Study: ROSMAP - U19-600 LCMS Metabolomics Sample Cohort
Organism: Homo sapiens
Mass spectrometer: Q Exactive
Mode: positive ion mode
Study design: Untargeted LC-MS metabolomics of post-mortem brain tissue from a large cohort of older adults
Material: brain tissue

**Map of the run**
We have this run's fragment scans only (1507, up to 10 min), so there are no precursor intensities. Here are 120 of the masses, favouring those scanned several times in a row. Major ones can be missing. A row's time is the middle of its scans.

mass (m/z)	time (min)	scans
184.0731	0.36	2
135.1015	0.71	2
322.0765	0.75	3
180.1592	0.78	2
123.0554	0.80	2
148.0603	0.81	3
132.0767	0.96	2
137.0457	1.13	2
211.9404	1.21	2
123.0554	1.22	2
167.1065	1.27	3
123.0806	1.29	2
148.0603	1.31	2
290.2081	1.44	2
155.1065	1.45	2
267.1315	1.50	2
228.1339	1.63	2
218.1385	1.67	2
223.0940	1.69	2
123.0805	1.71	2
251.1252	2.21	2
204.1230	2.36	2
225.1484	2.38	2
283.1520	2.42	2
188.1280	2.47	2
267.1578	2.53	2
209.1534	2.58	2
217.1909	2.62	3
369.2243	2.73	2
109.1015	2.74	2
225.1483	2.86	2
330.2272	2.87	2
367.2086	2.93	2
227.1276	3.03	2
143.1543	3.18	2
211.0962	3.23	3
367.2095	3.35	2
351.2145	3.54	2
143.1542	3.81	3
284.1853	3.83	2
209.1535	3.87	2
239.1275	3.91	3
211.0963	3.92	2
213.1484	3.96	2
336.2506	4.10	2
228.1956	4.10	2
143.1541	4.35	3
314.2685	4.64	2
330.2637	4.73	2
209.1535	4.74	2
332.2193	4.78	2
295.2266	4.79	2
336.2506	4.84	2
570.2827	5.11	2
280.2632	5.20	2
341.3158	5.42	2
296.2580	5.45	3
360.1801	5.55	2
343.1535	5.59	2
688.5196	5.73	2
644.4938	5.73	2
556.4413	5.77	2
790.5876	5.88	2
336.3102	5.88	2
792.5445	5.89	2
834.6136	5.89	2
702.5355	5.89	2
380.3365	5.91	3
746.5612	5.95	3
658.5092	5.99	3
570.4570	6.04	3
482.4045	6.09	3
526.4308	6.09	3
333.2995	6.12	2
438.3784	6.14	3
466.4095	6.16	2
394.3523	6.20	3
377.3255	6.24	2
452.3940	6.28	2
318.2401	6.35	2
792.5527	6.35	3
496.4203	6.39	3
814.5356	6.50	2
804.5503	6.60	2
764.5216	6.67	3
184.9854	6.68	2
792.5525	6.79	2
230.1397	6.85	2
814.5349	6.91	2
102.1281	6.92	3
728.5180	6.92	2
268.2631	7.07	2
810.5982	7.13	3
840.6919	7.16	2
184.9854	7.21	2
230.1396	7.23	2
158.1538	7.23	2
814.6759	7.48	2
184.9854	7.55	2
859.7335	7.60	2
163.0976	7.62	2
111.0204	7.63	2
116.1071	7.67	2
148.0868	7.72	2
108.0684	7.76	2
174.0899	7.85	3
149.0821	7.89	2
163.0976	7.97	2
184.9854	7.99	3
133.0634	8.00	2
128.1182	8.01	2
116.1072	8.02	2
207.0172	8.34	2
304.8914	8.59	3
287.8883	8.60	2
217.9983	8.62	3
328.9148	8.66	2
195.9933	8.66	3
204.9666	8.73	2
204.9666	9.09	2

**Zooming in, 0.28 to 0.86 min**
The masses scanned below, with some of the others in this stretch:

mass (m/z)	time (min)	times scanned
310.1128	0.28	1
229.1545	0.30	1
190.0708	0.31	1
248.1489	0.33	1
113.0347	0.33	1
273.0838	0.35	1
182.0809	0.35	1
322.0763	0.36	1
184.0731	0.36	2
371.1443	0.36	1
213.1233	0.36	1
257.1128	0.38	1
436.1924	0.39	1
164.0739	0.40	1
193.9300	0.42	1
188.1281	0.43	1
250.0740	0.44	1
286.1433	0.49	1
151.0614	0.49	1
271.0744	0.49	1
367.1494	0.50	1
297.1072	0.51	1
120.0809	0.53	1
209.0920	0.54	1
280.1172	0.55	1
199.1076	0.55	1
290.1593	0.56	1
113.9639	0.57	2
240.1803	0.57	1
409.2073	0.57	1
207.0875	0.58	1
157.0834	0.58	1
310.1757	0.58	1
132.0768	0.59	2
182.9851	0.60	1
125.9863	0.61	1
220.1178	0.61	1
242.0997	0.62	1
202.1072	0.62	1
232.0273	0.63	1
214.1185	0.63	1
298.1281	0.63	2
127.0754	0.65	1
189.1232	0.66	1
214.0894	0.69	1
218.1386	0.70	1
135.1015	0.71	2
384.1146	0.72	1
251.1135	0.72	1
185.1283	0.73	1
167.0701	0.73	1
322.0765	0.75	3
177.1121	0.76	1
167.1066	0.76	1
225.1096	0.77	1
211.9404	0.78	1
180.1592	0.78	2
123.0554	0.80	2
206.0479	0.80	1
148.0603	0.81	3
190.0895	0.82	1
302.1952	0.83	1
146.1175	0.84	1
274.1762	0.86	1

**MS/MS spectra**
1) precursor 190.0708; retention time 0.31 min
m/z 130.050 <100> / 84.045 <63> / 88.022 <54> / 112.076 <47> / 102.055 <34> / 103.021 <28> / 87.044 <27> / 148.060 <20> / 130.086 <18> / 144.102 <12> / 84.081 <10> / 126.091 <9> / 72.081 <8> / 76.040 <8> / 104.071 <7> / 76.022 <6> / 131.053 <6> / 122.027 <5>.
C7H12NO5+; most likely C7H11NO5 as [M+H]+. No structure assigned. Confidence 0.98.
Structure candidates for C7H11NO5 [M+H]+, most likely first:
N-acetyl-dl-glutamic acid, CC(=O)NC(CCC(=O)O)C(=O)O 0.28
other 0.72
Peaks:
148.060 C5H10NO4+ (C2H2O lost)
130.050 C5H8NO3+ (C2H4O2 lost)
112.076 C6H10NO+ (CH2O4 lost)
104.071 C4H10NO2+ (C3H2O3 lost)
102.055 C4H8NO2+ (C3H4O3 lost)
87.044 C4H7O2+
84.081 C5H10N+
84.045 C4H6NO+
76.040 C2H6NO2+
72.081 C4H10N+

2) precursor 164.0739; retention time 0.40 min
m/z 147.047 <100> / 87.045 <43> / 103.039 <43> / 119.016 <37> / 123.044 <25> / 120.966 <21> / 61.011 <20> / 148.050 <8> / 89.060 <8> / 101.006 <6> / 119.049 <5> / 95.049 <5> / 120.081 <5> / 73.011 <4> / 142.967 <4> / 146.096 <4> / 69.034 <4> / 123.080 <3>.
Composition C6H14NO2S+; not identified further. Confidence 1.00. Likely class: Carboxylic acids and derivatives.
Peaks:
147.047 C6H11O2S+ (NH3 lost)
119.016 C4H7O2S+ (C2H7N lost)
101.006 C4H5OS+
95.049 C6H7O+
89.060 C4H9O2+ (C2H5NS lost)
87.045 C4H7O2+ (C2H7NS lost)
73.011 C3H5S+ (C3H9NO2 lost)
61.011 C2H5S+

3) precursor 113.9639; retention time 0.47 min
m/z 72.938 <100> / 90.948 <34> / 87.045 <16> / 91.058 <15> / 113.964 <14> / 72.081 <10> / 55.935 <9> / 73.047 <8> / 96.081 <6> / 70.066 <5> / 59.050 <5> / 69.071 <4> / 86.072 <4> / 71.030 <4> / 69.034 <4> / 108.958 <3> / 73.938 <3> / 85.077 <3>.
Probably not a sample metabolite as such: iron adduct ion, FeC2H4NO+. Confidence 0.97.

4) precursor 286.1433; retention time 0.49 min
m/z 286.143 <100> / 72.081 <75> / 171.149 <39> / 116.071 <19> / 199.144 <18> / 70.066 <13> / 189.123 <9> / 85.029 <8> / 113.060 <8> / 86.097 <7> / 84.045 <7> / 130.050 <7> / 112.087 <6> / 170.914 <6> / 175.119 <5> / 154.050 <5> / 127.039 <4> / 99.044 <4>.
Best ion formula, uncertain: C17H20NO3+. Confidence 0.51.
Peaks:
286.143 precursor
154.050 C7H8NO3+
130.050 C5H8NO3+
127.039 C6H7O3+
116.071 C5H10NO2+
113.060 C6H9O2+
99.044 C5H7O2+
86.097 C5H12N+
85.029 C4H5O2+
84.045 C4H6NO+
72.081 C4H10N+
70.066 C4H8N+

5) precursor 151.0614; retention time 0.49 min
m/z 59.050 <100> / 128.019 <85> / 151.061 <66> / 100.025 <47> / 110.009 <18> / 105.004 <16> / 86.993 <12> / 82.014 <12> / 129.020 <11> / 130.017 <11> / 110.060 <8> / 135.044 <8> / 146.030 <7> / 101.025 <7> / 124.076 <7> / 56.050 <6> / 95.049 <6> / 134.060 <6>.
Best ion formula, uncertain: C5H12NO2S+. What was isolated is the M+1 isotope of that ion.

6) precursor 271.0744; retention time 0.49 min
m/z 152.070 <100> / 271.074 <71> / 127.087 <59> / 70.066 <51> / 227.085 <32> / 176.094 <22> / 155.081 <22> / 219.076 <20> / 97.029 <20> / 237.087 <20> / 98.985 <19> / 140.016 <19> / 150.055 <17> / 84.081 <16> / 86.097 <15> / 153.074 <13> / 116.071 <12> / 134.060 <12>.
Best ion formula, uncertain: C11H15N2O4S+. Confidence 0.51.
Structure candidates for C11H14N2O4S [M+H]+, most likely first:
3-(Cystein-S-yl)paracetamol, CC(=O)Nc1ccc(O)c(SCC(N)C(=O)O)c1 0.40
other 0.60
Peaks:
271.074 precursor
237.087 C11H13N2O4+ (H2S lost)
227.085 C10H15N2O2S+ (CO2 lost)
219.076 C11H11N2O3+
176.094 C10H12N2O+•
155.081 C7H11N2O2+
152.070 C8H10NO2+
150.055 C8H8NO2+
140.016 C6H6NOS+
134.060 C8H8NO+
127.087 C6H11N2O+
116.071 C5H10NO2+
97.029 C5H5O2+
86.097 C5H12N+
84.081 C5H10N+
70.066 C4H8N+

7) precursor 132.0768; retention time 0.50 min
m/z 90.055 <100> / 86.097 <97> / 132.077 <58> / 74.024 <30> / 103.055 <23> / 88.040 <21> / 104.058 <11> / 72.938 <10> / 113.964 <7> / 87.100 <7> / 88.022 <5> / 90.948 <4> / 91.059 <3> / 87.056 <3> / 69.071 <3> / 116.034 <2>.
[M+H]+ of C4H9N3O2, probably Creatine, CN(CC(=O)O)C(=N)N. Confidence 0.85. Likely class: Carboxylic acids and derivatives.
Structure candidates for C4H9N3O2 [M+H]+, most likely first:
Creatine, CN(CC(=O)O)C(=N)N 0.85
other 0.15
Peaks:
132.077 precursor
90.055 C3H8NO2+ (CH2N2 lost)
88.040 C3H6NO2+ (CH4N2 lost)
74.024 C2H4NO2+ (C2H6N2 lost)

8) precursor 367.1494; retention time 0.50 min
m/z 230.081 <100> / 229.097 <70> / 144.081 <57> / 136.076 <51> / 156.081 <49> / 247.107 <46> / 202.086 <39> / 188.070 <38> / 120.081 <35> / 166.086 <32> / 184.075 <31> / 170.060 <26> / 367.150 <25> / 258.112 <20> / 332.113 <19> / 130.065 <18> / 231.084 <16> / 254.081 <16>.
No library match. No confident formula. Neutral losses: H2O + NH3 to 332.113. Fragments with one fitting formula: 144.081 C10H10N+, 136.076 C8H10NO+, 130.065 C9H8N+, 120.081 C8H10N+.

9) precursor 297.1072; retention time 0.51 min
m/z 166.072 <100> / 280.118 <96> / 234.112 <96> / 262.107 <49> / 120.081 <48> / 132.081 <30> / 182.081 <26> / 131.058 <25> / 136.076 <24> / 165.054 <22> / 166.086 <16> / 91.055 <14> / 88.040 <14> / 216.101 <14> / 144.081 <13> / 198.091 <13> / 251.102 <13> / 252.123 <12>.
Tentatively Aspartyltyrosine, NC(CC(=O)O)C(=O)NC(Cc1ccc(O)cc1)C(=O)O or a related isomer (C13H16N2O6, [M+H]+). Confidence 0.51.
Structure candidates for C13H16N2O6 [M+H]+, most likely first:
Aspartyltyrosine, NC(CC(=O)O)C(=O)NC(Cc1ccc(O)cc1)C(=O)O 0.36
NC(=O)CC(NC(Cc1ccc(O)cc1)C(=O)O)C(=O)O 0.04
other 0.60
Peaks:
251.102 C12H15N2O4+ (CH2O2 lost)
182.081 C9H12NO3+
166.086 C9H12NO2+
166.072 C5H12NO5+
165.054 C9H9O3+
144.081 C10H10N+
136.076 C8H10NO+
132.081 C9H10N+
120.081 C8H10N+
91.055 C7H7+
88.040 C3H6NO2+

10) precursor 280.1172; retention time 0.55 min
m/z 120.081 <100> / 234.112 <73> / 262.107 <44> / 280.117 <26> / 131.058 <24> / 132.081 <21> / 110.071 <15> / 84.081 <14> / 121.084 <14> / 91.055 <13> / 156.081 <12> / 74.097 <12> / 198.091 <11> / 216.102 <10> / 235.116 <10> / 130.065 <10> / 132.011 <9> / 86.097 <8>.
Best ion formula, uncertain: C14H18NO5+. Confidence 0.59.
Peaks:
280.117 precursor
234.112 C13H16NO3+ (CH2O2 lost)
216.102 C13H14NO2+ (CH2O2 + H2O lost)
198.091 C13H12NO+
156.081 C11H10N+
132.081 C9H10N+
130.065 C9H8N+
120.081 C8H10N+
91.055 C7H7+
86.097 C5H12N+
84.081 C5H10N+
74.097 C4H12N+

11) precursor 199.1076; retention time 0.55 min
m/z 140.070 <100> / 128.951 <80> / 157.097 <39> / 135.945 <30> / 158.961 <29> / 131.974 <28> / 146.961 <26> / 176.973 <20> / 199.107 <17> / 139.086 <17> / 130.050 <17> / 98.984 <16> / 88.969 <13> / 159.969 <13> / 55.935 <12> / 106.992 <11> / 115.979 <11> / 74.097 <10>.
C9H15N2O3+; most likely C9H14N2O3 as [M+H]+. No structure assigned. Some main peaks are unassigned, so the spectrum may be mixed.

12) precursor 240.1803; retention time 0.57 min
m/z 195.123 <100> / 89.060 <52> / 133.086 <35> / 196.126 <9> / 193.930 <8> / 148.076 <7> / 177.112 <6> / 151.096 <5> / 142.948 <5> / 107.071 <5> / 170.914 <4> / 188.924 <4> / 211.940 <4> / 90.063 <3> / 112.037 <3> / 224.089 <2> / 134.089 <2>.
[M+NH4]+ of C10H22O5, probably 3,6,9,12-Tetraoxatetradecan-1-ol, CCOCCOCCOCCOCCO. Confidence 0.72. Likely class: Organooxygen compounds.
Structure candidates for C10H22O5 [M+NH4]+, most likely first:
3,6,9,12-Tetraoxatetradecan-1-ol, CCOCCOCCOCCOCCO 0.72
other 0.28
Peaks:
195.123 C8H19O5+ (C2H7N lost)
177.112 C8H17O4+
151.096 C6H15O4+ (C4H11NO lost)
107.071 C4H11O3+
89.060 C4H9O2+

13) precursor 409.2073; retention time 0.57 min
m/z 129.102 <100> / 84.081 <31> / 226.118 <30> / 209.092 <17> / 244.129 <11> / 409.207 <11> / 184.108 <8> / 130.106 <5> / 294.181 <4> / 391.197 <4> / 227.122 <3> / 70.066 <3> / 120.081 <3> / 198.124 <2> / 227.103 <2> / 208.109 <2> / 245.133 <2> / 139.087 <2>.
[M+H]+ of C19H28N4O6; probably Asp-Lys-Phe, NCCCCC(NC(=O)C(N)CC(=O)O)C(=O)NC(Cc1ccccc1)C(=O)O or a near isomer. Confidence 0.71. Likely class: Polypeptides.
Peaks:
409.207 precursor
226.118 C10H16N3O3+
209.092 C10H13N2O3+
184.108 C8H14N3O2+
129.102 C6H13N2O+
84.081 C5H10N+

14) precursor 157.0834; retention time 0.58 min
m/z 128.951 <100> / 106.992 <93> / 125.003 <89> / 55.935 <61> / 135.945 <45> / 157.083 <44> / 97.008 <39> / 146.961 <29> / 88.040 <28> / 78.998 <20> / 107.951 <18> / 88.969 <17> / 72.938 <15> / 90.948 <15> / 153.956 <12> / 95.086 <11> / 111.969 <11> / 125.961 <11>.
Composition C6H14NaO3+; not identified further. Another ion of the same compound would help confirm this. Some main peaks are unassigned, so the spectrum may be mixed.

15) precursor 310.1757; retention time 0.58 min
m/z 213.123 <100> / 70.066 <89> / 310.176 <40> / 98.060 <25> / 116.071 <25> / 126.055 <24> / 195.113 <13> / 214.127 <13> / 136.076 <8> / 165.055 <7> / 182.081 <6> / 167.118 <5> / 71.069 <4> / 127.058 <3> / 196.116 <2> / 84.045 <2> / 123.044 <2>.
[M+H]+ of C15H23N3O4; probably Pro-Pro-Pro, O=C(O)C1CCCN1C(=O)C1CCCN1C(=O)C1CCCN1 or a near isomer. Confidence 0.78. Likely class: Polypeptides.
Peaks:
310.176 precursor
213.123 C10H17N2O3+ (C5H7NO lost)
195.113 C10H15N2O2+
182.081 C9H12NO3+
167.118 C9H15N2O+
165.055 C9H9O3+
136.076 C8H10NO+
126.055 C6H8NO2+
116.071 C5H10NO2+
98.060 C5H8NO+
70.066 C4H8N+

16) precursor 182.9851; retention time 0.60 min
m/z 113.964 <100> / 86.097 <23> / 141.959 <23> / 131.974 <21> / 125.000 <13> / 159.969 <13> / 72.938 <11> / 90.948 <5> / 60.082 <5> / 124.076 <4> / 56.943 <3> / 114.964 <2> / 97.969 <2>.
Likely inorganic or metal-containing ion. Confidence 0.80.

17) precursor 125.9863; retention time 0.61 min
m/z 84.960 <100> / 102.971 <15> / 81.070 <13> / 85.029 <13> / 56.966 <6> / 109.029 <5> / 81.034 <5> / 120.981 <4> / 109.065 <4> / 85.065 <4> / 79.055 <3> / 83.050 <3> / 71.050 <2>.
Probably not a sample metabolite as such: calcium adduct ion, CaC3H4NO2+. Confidence 0.65.

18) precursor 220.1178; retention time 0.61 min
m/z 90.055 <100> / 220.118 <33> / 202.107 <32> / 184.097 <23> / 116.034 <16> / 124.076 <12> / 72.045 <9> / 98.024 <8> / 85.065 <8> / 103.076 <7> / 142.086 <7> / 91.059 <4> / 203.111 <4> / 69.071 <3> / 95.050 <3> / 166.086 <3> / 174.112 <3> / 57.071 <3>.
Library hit: pantothenic acid; C9H17NO5; [M+H]+; CC(C)(CO)C(O)C(=O)NCCC(=O)O. (Organic oxygen compounds > Organooxygen compounds).
Peaks:
220.118 precursor
202.107 C9H16NO4+ (H2O lost)
184.097 C9H14NO3+ (2 H2O lost)
174.112 C8H16NO3+ (CH2O2 lost)
166.086 C9H12NO2+ (3 H2O lost)
142.086 C7H12NO2+ (C2H6O3 lost)
124.076 C7H10NO+
116.034 C4H6NO3+
103.076 C5H11O2+
98.024 C4H4NO2+
95.050 C6H7O+
90.055 C3H8NO2+
85.065 C5H9O+
72.045 C3H6NO+
69.071 C5H9+
57.071 C4H9+

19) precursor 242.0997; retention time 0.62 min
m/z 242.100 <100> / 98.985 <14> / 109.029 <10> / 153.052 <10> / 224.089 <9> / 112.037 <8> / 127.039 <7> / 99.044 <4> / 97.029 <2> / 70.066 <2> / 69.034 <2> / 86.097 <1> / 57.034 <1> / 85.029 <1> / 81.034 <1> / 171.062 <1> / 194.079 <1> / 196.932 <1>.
Comes out with scan 18, and together they fit one molecule, C9H17NO5, as [M+H]+ there and [M+Na]+ here. [M+Na]+ of C9H17NO5, probably pantothenic acid, CC(C)(CO)C(O)C(=O)NCCC(=O)O. Confidence 0.79.
Structure candidates for C9H17NO5 [M+Na]+, most likely first:
pantothenic acid, CC(C)(CO)C(O)C(=O)NCCC(=O)O 0.79
other 0.21
Peaks:
242.100 precursor
224.089 C9H15NNaO4+ (H2O lost)
194.079 C8H13NNaO3+ (CH4O2 lost)
171.062 C6H12NaO4+ (C3H5NO lost)
153.052 C6H10NaO3+ (C3H7NO2 lost)
127.039 C6H7O3+
112.037 C3H7NNaO2+
109.029 C6H5O2+
99.044 C5H7O2+
97.029 C5H5O2+
86.097 C5H12N+
85.029 C4H5O2+
81.034 C5H5O+
70.066 C4H8N+
69.034 C4H5O+
57.034 C3H5O+

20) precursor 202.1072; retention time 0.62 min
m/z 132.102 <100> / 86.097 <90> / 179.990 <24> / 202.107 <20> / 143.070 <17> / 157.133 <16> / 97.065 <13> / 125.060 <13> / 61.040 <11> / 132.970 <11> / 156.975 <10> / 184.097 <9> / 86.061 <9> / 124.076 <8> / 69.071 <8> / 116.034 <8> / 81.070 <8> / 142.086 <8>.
C9H16NO4+; most likely C9H15NO4 as [M+H]+. No structure assigned. Confidence 0.75. Likely class: Carboxylic acids and derivatives.
Peaks:
202.107 precursor
184.097 C9H14NO3+ (H2O lost)
143.070 C7H11O3+ (C2H5NO lost)
142.086 C7H12NO2+ (C2H4O2 lost)
132.102 C6H14NO2+ (C3H2O2 lost)
125.060 C7H9O2+ (C2H7NO2 lost)
124.076 C7H10NO+ (C2H6O3 lost)
116.034 C4H6NO3+ (C5H10O lost)
97.065 C6H9O+
86.097 C5H12N+
86.061 C4H8NO+
81.070 C6H9+
69.071 C5H9+

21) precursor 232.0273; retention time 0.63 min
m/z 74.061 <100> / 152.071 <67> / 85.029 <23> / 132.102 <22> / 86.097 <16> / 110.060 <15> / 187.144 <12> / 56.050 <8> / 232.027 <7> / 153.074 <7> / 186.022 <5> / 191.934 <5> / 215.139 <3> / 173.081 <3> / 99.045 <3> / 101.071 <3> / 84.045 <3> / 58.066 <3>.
Composition C8H10NO5S+; not identified further.

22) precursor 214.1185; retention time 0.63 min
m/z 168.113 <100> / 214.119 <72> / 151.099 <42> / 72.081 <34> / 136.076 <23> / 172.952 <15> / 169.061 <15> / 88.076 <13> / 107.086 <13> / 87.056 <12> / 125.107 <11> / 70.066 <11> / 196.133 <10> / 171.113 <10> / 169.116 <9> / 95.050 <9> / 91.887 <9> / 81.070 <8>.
C9H16N3O3+; most likely C9H15N3O3 as [M+H]+. No structure assigned. Confidence 0.76. Likely class: Carboxylic acids and derivatives.
Peaks:
214.119 precursor
171.113 C8H15N2O2+ (HNCO lost)
169.061 C7H9N2O3+ (C2H7N lost)
168.113 C8H14N3O+ (CH2O2 lost)
136.076 C8H10NO+ (CH6N2O2 lost)
125.107 C7H13N2+ (C2H3NO3 lost)
107.086 C8H11+
95.050 C6H7O+
88.076 C4H10NO+
87.056 C3H7N2O+
81.070 C6H9+
72.081 C4H10N+
70.066 C4H8N+

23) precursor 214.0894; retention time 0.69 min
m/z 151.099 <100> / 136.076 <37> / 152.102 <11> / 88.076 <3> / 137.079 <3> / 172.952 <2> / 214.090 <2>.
C10H16NO2S+; most likely C10H15NO2S as [M+H]+. No structure assigned. Confidence 0.97. Likely class: Pyridines and derivatives.
Structure candidates for C10H15NO2S [M+H]+, most likely first:
4-methoxy-3,5-dimethyl-2-(methylsulfinylmethyl)pyridine, COc1c(C)cnc(CS(C)=O)c1C 0.15
other 0.85
Peaks:
214.090 precursor
151.099 C9H13NO+•
136.076 C8H10NO+ (C2H6OS lost)

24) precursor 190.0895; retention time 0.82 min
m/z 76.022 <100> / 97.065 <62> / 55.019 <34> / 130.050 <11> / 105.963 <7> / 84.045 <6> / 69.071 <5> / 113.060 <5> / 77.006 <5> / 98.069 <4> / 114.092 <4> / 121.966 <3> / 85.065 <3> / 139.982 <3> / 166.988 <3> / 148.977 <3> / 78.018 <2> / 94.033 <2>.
C8H16NO2S+; most likely C8H15NO2S as [M+H]+. No structure assigned. Confidence 0.89.
Peaks:
113.060 C6H9O2+ (C2H7NS lost)
97.065 C6H9O+ (C2H7NOS lost)
84.045 C4H6NO+
77.006 C2H5OS+
76.022 C2H6NS+
69.071 C5H9+
55.019 C3H3O+

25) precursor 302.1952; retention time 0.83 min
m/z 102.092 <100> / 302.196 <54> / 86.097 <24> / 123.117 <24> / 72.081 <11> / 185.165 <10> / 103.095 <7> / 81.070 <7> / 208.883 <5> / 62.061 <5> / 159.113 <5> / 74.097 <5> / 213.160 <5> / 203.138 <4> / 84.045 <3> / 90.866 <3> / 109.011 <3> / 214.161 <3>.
Best ion formula, uncertain: C15H28NO5+. Confidence 0.74.
Structure candidates for C15H27NO5 [M+H]+, most likely first:
CC1(C)CC(OC(=O)CCC(=O)O)CC(C)(C)N1CCO 0.17
CCON1C(C)(C)CC(OC(=O)CCC(=O)O)CC1(C)C 0.05
other 0.78
Peaks:
302.196 precursor
123.117 C9H15+
102.092 C5H12NO+
86.097 C5H12N+
81.070 C6H9+
74.097 C4H12N+
72.081 C4H10N+
62.061 C2H8NO+

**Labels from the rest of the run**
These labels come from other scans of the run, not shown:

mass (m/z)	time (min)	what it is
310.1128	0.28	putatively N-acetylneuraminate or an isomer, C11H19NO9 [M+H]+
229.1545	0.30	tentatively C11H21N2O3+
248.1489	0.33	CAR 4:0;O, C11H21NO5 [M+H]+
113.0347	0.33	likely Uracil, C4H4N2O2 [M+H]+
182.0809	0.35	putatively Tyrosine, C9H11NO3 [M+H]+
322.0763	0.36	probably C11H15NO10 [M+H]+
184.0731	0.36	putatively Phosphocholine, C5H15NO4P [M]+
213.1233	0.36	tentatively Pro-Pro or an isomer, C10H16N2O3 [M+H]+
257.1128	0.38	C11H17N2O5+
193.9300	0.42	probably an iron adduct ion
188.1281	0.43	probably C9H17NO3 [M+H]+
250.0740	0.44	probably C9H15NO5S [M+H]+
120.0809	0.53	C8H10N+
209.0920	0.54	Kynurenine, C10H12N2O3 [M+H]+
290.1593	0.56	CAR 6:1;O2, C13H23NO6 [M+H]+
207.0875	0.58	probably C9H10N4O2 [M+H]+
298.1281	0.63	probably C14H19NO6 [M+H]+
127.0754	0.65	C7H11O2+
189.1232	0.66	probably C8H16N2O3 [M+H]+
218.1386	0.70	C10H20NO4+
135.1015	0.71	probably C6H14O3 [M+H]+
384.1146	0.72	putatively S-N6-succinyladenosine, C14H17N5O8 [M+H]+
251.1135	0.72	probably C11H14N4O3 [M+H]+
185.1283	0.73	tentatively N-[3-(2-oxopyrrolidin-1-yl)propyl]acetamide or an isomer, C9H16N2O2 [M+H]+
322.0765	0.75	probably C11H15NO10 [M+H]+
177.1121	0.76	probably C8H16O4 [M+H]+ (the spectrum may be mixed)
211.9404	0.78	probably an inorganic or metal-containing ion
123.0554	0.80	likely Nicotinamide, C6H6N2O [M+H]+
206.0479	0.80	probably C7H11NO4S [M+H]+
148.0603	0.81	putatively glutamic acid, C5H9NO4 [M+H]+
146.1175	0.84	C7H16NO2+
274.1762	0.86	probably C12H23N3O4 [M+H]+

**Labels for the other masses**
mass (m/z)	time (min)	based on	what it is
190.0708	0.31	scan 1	probably C7H11NO5 [M+H]+
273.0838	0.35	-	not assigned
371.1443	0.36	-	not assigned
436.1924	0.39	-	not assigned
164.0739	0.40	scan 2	C6H14NO2S+
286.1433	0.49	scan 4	tentatively C17H20NO3+
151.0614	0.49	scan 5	perhaps an isotope peak of C5H12NO2S+
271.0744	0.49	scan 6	tentatively C11H15N2O4S+
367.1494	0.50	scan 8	not assigned
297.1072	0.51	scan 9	tentatively Aspartyltyrosine or an isomer, C13H16N2O6 [M+H]+
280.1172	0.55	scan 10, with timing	probably [M+H-H2O]+ of the molecule that gives 298.1281 (C14H19NO6)
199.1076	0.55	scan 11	probably C9H14N2O3 [M+H]+ (the spectrum may be mixed)
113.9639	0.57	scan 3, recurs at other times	probably an iron adduct ion (perhaps background, or a peak's tail)
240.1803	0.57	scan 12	likely 3,6,9,12-Tetraoxatetradecan-1-ol, C10H22O5 [M+NH4]+, usually a lab contaminant
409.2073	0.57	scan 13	likely Asp-Lys-Phe or an isomer, C19H28N4O6 [M+H]+
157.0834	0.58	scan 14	probably C6H14NaO3+ (the spectrum may be mixed)
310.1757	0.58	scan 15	likely Pro-Pro-Pro or an isomer, C15H23N3O4 [M+H]+
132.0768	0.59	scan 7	likely Creatine, C4H9N3O2 [M+H]+
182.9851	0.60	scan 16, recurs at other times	probably an inorganic or metal-containing ion (perhaps background, or a peak's tail)
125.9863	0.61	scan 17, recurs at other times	probably a calcium adduct ion (perhaps background, or a peak's tail)
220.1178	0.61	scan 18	putatively pantothenic acid, C9H17NO5 [M+H]+
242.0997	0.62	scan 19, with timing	probably [M+Na]+ of the molecule that gives 220.1178 (putatively pantothenic acid)
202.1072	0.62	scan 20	probably C9H15NO4 [M+H]+
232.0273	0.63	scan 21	probably C8H10NO5S+
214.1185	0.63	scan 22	probably C9H15N3O3 [M+H]+
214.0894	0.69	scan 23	probably C10H15NO2S [M+H]+
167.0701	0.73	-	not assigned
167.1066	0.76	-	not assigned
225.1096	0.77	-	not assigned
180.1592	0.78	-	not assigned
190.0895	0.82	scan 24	probably C8H15NO2S [M+H]+
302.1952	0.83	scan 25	tentatively C15H28NO5+

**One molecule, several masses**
- At 0.61 min, 2 masses probably come from one molecule, putatively pantothenic acid (C9H17NO5): 220.1178 [M+H]+ and 242.0997 [M+Na]+.
- At 0.63 min, 2 masses probably come from one molecule, C14H19NO6: 298.1281 [M+H]+ and 280.1172 [M+H-H2O]+.